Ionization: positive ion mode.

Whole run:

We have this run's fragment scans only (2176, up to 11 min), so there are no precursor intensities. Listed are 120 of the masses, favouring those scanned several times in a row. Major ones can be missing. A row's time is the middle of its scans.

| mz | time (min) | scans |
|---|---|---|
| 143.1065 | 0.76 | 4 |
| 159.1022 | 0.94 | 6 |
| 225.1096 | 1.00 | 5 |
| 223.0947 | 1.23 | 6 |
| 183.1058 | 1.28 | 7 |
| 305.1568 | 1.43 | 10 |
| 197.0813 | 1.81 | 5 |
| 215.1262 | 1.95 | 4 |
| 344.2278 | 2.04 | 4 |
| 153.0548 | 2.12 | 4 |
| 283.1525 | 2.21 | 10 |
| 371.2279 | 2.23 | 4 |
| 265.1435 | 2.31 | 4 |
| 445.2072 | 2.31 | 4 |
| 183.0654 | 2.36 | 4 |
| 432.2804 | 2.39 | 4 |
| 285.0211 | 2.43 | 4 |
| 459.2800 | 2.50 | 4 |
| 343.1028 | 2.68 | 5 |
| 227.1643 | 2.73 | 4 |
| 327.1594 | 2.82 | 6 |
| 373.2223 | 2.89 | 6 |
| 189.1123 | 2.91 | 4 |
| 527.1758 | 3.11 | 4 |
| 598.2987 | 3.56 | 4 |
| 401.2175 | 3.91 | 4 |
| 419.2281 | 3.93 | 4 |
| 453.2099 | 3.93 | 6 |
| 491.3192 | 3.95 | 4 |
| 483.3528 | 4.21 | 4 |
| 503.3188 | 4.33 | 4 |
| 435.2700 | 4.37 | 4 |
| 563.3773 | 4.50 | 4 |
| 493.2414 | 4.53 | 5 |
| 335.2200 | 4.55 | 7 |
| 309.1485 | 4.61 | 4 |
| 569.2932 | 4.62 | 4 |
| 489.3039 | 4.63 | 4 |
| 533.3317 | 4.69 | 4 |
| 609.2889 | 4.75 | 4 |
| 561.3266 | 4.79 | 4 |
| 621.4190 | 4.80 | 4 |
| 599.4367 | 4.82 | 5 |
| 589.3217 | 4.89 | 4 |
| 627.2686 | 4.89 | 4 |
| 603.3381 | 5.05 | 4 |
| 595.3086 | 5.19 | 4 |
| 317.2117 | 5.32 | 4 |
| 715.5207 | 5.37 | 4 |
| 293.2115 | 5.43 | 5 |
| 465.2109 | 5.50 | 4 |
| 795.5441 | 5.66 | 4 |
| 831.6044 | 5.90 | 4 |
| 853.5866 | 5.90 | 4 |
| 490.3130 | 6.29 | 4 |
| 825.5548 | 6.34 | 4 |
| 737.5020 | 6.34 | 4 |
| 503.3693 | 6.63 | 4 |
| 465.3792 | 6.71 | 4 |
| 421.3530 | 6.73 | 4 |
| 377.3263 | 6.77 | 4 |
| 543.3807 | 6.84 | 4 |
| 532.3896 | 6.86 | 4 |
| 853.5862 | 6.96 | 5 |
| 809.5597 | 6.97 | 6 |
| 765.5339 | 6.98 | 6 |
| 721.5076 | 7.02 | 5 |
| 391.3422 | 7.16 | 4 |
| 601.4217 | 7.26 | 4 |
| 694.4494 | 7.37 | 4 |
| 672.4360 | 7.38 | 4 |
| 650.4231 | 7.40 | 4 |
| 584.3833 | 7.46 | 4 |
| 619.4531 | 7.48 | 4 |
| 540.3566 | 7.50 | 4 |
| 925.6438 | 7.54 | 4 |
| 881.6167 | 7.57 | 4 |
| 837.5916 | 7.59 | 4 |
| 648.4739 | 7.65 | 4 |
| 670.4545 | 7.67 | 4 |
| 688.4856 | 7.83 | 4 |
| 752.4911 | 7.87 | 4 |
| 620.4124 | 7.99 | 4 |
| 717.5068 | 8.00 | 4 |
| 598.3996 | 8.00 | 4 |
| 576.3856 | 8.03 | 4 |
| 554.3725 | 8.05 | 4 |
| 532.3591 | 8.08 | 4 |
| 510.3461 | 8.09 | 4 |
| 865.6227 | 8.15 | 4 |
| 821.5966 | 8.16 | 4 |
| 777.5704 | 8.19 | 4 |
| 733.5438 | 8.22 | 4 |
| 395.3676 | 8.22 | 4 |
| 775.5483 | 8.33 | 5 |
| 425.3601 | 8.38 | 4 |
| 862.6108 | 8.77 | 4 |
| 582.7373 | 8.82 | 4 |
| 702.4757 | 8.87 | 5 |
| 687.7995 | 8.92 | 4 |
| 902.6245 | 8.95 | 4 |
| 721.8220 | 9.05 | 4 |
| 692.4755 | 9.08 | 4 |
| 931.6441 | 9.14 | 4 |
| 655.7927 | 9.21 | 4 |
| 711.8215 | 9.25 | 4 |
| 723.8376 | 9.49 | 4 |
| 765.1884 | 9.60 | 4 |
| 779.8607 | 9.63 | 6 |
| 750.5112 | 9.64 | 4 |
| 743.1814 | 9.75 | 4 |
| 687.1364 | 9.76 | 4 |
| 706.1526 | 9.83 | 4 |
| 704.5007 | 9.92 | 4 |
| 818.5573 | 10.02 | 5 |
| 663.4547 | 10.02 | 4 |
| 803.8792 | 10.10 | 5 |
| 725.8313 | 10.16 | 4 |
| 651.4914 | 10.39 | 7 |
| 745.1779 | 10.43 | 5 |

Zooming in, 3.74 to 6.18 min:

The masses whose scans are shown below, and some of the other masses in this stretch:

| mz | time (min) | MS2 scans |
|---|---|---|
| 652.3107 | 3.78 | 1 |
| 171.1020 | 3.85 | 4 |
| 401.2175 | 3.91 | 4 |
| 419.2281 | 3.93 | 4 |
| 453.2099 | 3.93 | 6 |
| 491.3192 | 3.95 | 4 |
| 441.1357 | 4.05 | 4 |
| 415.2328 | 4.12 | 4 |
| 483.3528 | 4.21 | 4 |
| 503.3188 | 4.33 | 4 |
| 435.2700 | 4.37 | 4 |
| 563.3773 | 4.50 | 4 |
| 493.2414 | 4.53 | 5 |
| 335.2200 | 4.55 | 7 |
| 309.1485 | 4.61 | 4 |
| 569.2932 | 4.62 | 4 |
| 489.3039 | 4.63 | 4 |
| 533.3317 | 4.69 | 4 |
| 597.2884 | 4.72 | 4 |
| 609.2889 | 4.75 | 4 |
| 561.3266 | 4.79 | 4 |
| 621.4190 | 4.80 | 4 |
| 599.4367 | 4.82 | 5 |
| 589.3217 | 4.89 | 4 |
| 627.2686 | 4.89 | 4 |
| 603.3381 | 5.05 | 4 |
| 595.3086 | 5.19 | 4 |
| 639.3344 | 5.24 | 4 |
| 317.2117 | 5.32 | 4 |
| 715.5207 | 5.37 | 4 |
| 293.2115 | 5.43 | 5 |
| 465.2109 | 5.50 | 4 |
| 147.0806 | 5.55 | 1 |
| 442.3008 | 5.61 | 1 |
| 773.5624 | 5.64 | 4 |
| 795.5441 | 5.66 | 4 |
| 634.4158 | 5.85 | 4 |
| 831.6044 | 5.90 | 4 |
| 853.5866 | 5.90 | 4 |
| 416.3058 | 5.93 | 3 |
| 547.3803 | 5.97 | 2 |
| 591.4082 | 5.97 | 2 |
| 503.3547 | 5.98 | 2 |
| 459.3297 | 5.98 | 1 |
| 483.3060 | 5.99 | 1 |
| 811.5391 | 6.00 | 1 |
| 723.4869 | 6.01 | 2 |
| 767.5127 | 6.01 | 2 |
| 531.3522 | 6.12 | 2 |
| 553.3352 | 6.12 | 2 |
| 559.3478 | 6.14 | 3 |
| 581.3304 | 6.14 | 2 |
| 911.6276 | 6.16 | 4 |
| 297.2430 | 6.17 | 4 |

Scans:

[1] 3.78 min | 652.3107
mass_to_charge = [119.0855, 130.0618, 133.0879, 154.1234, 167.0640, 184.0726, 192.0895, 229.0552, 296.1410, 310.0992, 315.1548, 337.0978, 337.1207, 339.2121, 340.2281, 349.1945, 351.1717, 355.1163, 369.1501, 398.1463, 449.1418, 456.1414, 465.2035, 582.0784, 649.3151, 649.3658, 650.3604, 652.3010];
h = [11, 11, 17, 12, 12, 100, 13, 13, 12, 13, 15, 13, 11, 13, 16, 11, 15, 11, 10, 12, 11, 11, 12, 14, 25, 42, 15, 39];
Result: By mass alone: 154.1234 C9H16NO+, 119.0855 C9H11+.

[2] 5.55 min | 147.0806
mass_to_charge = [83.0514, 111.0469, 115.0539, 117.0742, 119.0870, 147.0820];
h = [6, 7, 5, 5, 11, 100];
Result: C10H11O+; most likely C10H10O as [M+H]+. No structure assigned.

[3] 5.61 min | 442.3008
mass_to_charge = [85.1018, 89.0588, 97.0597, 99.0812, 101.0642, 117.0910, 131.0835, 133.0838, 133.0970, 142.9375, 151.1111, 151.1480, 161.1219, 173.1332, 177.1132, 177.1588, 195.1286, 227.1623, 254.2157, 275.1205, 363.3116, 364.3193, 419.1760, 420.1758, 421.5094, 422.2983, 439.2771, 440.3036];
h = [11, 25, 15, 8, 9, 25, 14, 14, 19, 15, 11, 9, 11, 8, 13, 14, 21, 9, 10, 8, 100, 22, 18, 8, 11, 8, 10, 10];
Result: By mass alone: 173.1332 C13H17+, 151.1480 C11H19+, 133.0970 C5H13N2O2+, 117.0910 C6H13O2+, 99.0812 C6H11O+, 85.1018 C6H13+.

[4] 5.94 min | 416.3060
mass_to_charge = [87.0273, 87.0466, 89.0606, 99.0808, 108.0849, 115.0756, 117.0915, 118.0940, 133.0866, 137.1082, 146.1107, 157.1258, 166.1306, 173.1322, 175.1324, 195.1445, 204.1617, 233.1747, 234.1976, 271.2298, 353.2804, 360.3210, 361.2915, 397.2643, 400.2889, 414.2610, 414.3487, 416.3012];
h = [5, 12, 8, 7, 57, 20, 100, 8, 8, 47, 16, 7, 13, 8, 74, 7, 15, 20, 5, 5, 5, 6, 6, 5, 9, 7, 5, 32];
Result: By mass alone: 173.1322 C13H17+, 137.1082 C8H13N2+, 133.0866 C6H13O3+, 117.0915 C6H13O2+, 115.0756 C6H11O2+, 99.0808 C6H11O+, 89.0606 C4H9O2+.

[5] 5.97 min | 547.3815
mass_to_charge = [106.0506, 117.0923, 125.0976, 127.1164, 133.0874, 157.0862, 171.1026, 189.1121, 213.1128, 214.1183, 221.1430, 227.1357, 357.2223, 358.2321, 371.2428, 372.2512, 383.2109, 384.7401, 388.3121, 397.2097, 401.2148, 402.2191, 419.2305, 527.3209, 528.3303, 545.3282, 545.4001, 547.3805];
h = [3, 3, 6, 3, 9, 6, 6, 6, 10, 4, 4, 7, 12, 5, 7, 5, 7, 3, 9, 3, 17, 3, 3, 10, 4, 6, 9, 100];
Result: Ion formula probably C27H56NaO9+. This ion alone may not settle the call.

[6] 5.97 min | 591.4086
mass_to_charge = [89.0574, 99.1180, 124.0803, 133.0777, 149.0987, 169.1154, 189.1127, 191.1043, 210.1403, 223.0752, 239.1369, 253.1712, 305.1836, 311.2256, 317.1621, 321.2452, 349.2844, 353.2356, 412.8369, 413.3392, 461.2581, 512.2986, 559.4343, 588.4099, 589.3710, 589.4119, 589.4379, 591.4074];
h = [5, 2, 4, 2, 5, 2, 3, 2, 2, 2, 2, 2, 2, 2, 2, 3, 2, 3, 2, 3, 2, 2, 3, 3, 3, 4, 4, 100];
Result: Ion formula probably C29H60NaO10+. This ion alone may not settle the call.

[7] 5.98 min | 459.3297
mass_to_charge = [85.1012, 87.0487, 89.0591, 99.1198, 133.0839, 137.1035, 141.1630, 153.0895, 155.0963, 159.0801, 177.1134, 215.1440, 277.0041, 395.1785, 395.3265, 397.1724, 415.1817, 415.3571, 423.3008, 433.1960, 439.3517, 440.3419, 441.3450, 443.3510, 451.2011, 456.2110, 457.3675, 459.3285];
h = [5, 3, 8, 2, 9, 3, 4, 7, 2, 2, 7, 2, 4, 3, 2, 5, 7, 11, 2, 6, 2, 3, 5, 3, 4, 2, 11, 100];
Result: Ion formula probably C23H48NaO7+. This ion alone may not settle the call.

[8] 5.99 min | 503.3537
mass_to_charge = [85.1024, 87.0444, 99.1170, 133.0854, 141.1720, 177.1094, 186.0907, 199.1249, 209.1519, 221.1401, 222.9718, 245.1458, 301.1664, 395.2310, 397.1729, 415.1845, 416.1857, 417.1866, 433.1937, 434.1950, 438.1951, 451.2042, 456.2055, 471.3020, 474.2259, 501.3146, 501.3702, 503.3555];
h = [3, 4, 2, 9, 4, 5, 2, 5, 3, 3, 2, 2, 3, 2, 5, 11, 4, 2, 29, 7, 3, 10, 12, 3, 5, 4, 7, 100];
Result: By mass alone: 99.1170 C7H15+, 87.0444 C4H7O2+.

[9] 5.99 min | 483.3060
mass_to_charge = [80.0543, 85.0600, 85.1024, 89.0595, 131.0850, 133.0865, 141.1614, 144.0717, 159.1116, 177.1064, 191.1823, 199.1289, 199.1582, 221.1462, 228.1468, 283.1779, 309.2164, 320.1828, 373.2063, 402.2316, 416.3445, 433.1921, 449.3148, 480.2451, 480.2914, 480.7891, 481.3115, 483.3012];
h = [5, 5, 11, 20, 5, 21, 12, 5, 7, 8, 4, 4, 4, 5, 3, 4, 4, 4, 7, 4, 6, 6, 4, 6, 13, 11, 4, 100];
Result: By mass alone: 133.0865 C6H13O3+, 131.0850 C10H11+, 89.0595 C4H9O2+.

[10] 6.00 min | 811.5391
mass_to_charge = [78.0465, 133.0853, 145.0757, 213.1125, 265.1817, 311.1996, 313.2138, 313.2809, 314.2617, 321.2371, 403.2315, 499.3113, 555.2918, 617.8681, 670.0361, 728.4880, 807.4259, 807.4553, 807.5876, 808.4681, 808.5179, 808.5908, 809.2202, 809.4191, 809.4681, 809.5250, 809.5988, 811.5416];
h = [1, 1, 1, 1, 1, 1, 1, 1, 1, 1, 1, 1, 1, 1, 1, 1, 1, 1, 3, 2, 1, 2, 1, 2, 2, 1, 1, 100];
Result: By mass alone: 145.0757 C9H9N2+.

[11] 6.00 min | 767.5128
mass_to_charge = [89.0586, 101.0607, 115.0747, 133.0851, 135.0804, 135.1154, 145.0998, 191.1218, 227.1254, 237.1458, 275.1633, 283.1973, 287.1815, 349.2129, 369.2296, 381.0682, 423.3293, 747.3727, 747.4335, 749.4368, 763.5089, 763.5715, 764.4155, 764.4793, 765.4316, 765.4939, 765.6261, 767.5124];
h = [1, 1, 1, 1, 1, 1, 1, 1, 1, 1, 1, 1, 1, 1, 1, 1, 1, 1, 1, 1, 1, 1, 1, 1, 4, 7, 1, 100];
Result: Ion formula probably C37H76NaO14+. This ion alone may not settle the call.

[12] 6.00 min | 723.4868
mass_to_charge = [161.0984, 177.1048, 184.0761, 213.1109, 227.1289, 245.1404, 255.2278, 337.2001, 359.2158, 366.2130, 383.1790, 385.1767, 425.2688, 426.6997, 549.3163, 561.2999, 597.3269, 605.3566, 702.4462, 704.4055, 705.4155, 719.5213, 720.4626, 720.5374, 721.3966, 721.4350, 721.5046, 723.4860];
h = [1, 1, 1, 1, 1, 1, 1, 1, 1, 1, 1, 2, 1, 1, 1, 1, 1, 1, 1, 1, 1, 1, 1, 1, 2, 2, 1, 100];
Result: Ion formula probably C35H72NaO13+. This ion alone may not settle the call.

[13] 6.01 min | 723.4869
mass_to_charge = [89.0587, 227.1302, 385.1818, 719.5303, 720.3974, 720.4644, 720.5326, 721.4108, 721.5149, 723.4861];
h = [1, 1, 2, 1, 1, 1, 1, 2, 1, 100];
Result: Ion formula probably C35H72NaO13+. This ion alone may not settle the call.

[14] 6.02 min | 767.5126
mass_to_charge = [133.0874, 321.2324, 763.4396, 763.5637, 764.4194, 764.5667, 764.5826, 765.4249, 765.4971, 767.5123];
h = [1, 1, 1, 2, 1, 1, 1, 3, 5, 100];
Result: Ion formula probably C37H76NaO14+. This ion alone may not settle the call.

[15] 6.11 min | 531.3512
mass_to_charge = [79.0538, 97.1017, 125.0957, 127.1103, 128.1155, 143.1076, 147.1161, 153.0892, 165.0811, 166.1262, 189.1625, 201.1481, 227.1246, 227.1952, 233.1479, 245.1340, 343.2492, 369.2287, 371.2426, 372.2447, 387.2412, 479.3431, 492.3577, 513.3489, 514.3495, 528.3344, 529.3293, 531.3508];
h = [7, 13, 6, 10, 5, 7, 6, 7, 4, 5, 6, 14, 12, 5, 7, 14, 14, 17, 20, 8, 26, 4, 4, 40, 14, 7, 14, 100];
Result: Ion formula probably C26H52NaO9+. This ion alone may not settle the call.

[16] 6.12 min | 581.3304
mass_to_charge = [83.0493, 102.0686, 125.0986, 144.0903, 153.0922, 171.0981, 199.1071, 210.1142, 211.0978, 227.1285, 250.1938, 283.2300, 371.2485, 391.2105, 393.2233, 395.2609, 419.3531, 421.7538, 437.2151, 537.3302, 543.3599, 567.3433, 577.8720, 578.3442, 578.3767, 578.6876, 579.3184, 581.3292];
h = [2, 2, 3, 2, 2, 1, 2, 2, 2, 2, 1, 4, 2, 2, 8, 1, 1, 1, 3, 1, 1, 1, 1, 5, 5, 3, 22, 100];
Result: Composition C29H50NaO10+; not identified further. This scan alone may not settle the call.

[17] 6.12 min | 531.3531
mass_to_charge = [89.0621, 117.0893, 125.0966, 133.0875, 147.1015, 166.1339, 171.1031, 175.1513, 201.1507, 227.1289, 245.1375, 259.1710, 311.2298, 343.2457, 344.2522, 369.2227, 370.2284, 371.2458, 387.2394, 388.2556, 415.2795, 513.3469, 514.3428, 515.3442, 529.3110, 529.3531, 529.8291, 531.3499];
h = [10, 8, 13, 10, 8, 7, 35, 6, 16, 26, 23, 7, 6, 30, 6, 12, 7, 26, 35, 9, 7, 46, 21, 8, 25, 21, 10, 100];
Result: By mass alone: 166.1339 C9H16N3+, 147.1015 C7H15O3+, 125.0966 C8H13O+.

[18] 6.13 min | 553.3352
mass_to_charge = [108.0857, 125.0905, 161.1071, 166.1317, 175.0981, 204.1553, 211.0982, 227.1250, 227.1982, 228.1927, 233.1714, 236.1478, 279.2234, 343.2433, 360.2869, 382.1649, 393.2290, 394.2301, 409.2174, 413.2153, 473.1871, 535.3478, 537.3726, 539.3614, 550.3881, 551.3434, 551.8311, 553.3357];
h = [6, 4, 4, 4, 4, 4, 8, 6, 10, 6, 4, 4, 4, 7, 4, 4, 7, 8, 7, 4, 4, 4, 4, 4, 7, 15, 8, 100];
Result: Ion formula probably C30H49O9+. This scan alone may not settle the call.

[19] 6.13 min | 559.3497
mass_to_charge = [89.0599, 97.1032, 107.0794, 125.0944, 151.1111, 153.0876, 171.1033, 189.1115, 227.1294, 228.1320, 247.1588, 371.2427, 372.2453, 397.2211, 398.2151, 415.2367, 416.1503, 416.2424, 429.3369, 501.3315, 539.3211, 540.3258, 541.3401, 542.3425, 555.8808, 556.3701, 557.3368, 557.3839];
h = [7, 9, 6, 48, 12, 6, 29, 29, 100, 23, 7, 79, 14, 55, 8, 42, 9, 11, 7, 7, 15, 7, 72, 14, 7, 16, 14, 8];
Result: Ion formula probably C29H51O10+. This scan alone may not settle the call.

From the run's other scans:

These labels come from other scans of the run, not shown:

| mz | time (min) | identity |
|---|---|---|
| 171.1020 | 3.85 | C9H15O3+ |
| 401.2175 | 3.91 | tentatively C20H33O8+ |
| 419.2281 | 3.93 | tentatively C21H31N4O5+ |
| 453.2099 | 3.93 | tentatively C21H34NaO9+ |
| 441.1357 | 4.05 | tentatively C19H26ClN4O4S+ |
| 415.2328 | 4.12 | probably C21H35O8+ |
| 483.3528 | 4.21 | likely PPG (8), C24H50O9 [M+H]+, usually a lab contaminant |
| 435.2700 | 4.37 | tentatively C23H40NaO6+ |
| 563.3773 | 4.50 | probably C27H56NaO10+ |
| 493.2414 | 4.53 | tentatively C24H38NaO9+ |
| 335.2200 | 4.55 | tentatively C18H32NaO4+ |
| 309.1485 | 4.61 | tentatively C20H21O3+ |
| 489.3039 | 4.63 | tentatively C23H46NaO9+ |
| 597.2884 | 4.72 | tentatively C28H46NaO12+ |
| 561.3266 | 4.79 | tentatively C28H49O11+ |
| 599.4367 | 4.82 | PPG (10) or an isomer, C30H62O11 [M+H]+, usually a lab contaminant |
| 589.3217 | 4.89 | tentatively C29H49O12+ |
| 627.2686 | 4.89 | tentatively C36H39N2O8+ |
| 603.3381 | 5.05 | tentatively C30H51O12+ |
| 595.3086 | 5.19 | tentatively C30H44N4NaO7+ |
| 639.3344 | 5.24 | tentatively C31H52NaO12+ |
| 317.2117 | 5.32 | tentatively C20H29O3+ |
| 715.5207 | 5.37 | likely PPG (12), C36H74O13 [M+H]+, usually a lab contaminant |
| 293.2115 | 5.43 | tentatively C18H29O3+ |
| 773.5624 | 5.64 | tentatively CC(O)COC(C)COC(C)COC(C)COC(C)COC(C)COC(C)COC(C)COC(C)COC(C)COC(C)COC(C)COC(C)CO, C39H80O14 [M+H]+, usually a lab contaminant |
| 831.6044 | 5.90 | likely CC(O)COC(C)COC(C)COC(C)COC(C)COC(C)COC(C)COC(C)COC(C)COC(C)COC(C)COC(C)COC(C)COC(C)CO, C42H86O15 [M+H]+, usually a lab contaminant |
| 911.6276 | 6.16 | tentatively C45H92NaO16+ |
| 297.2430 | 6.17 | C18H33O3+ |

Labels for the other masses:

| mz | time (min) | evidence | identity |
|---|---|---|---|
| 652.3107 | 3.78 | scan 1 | no label |
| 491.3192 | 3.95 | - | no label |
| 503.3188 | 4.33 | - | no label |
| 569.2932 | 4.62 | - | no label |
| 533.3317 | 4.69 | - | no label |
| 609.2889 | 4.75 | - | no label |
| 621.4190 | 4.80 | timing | probably [M+Na]+ of the molecule that gives 599.4367 (PPG (10) or an isomer), usually a lab contaminant |
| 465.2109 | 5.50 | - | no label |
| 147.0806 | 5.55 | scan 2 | probably C10H10O [M+H]+ |
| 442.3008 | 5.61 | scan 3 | no label |
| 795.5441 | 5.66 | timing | probably [M+Na]+ of the molecule that gives 773.5624 (C39H80O14), usually a lab contaminant |
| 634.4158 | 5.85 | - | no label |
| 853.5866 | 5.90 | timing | probably [M+Na]+ of the molecule that gives 831.6044 (C42H86O15), usually a lab contaminant |
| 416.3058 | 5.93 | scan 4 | no label |
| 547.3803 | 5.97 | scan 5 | tentatively C27H56NaO9+ |
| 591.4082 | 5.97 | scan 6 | tentatively C29H60NaO10+ |
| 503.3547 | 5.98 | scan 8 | no label |
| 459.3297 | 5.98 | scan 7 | tentatively C23H48NaO7+ |
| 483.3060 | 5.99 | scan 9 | no label |
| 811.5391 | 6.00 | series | likely an ethoxylated polymer, in a series 44.026 Da apart in neutral mass |
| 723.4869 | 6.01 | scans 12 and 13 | tentatively C35H72NaO13+, in a PEG-type series, so probably a contaminant |
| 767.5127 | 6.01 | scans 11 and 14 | tentatively C37H76NaO14+, in a PEG-type series, so probably a contaminant |
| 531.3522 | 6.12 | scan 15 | tentatively C26H52NaO9+ |
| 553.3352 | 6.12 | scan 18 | tentatively C30H49O9+ |
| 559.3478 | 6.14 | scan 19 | tentatively C29H51O10+ |
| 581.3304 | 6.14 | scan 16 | probably C29H50NaO10+ |

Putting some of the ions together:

- At 4.82 min, 2 masses probably come from one molecule, PPG (10) or an isomer (C30H62O11), usually a lab contaminant: 599.4367 [M+H]+ and 621.4190 [M+Na]+.
- At 5.64 min, 2 masses probably come from one molecule, tentatively CC(O)COC(C)COC(C)COC(C)COC(C)COC(C)COC(C)COC(C)COC(C)COC(C)COC(C)COC(C)COC(C)CO (C39H80O14), usually a lab contaminant: 773.5624 [M+H]+ and 795.5441 [M+Na]+.
- At 5.90 min, 2 masses probably come from one molecule, likely CC(O)COC(C)COC(C)COC(C)COC(C)COC(C)COC(C)COC(C)COC(C)COC(C)COC(C)COC(C)COC(C)COC(C)CO (C42H86O15), usually a lab contaminant: 831.6044 [M+H]+ and 853.5866 [M+Na]+.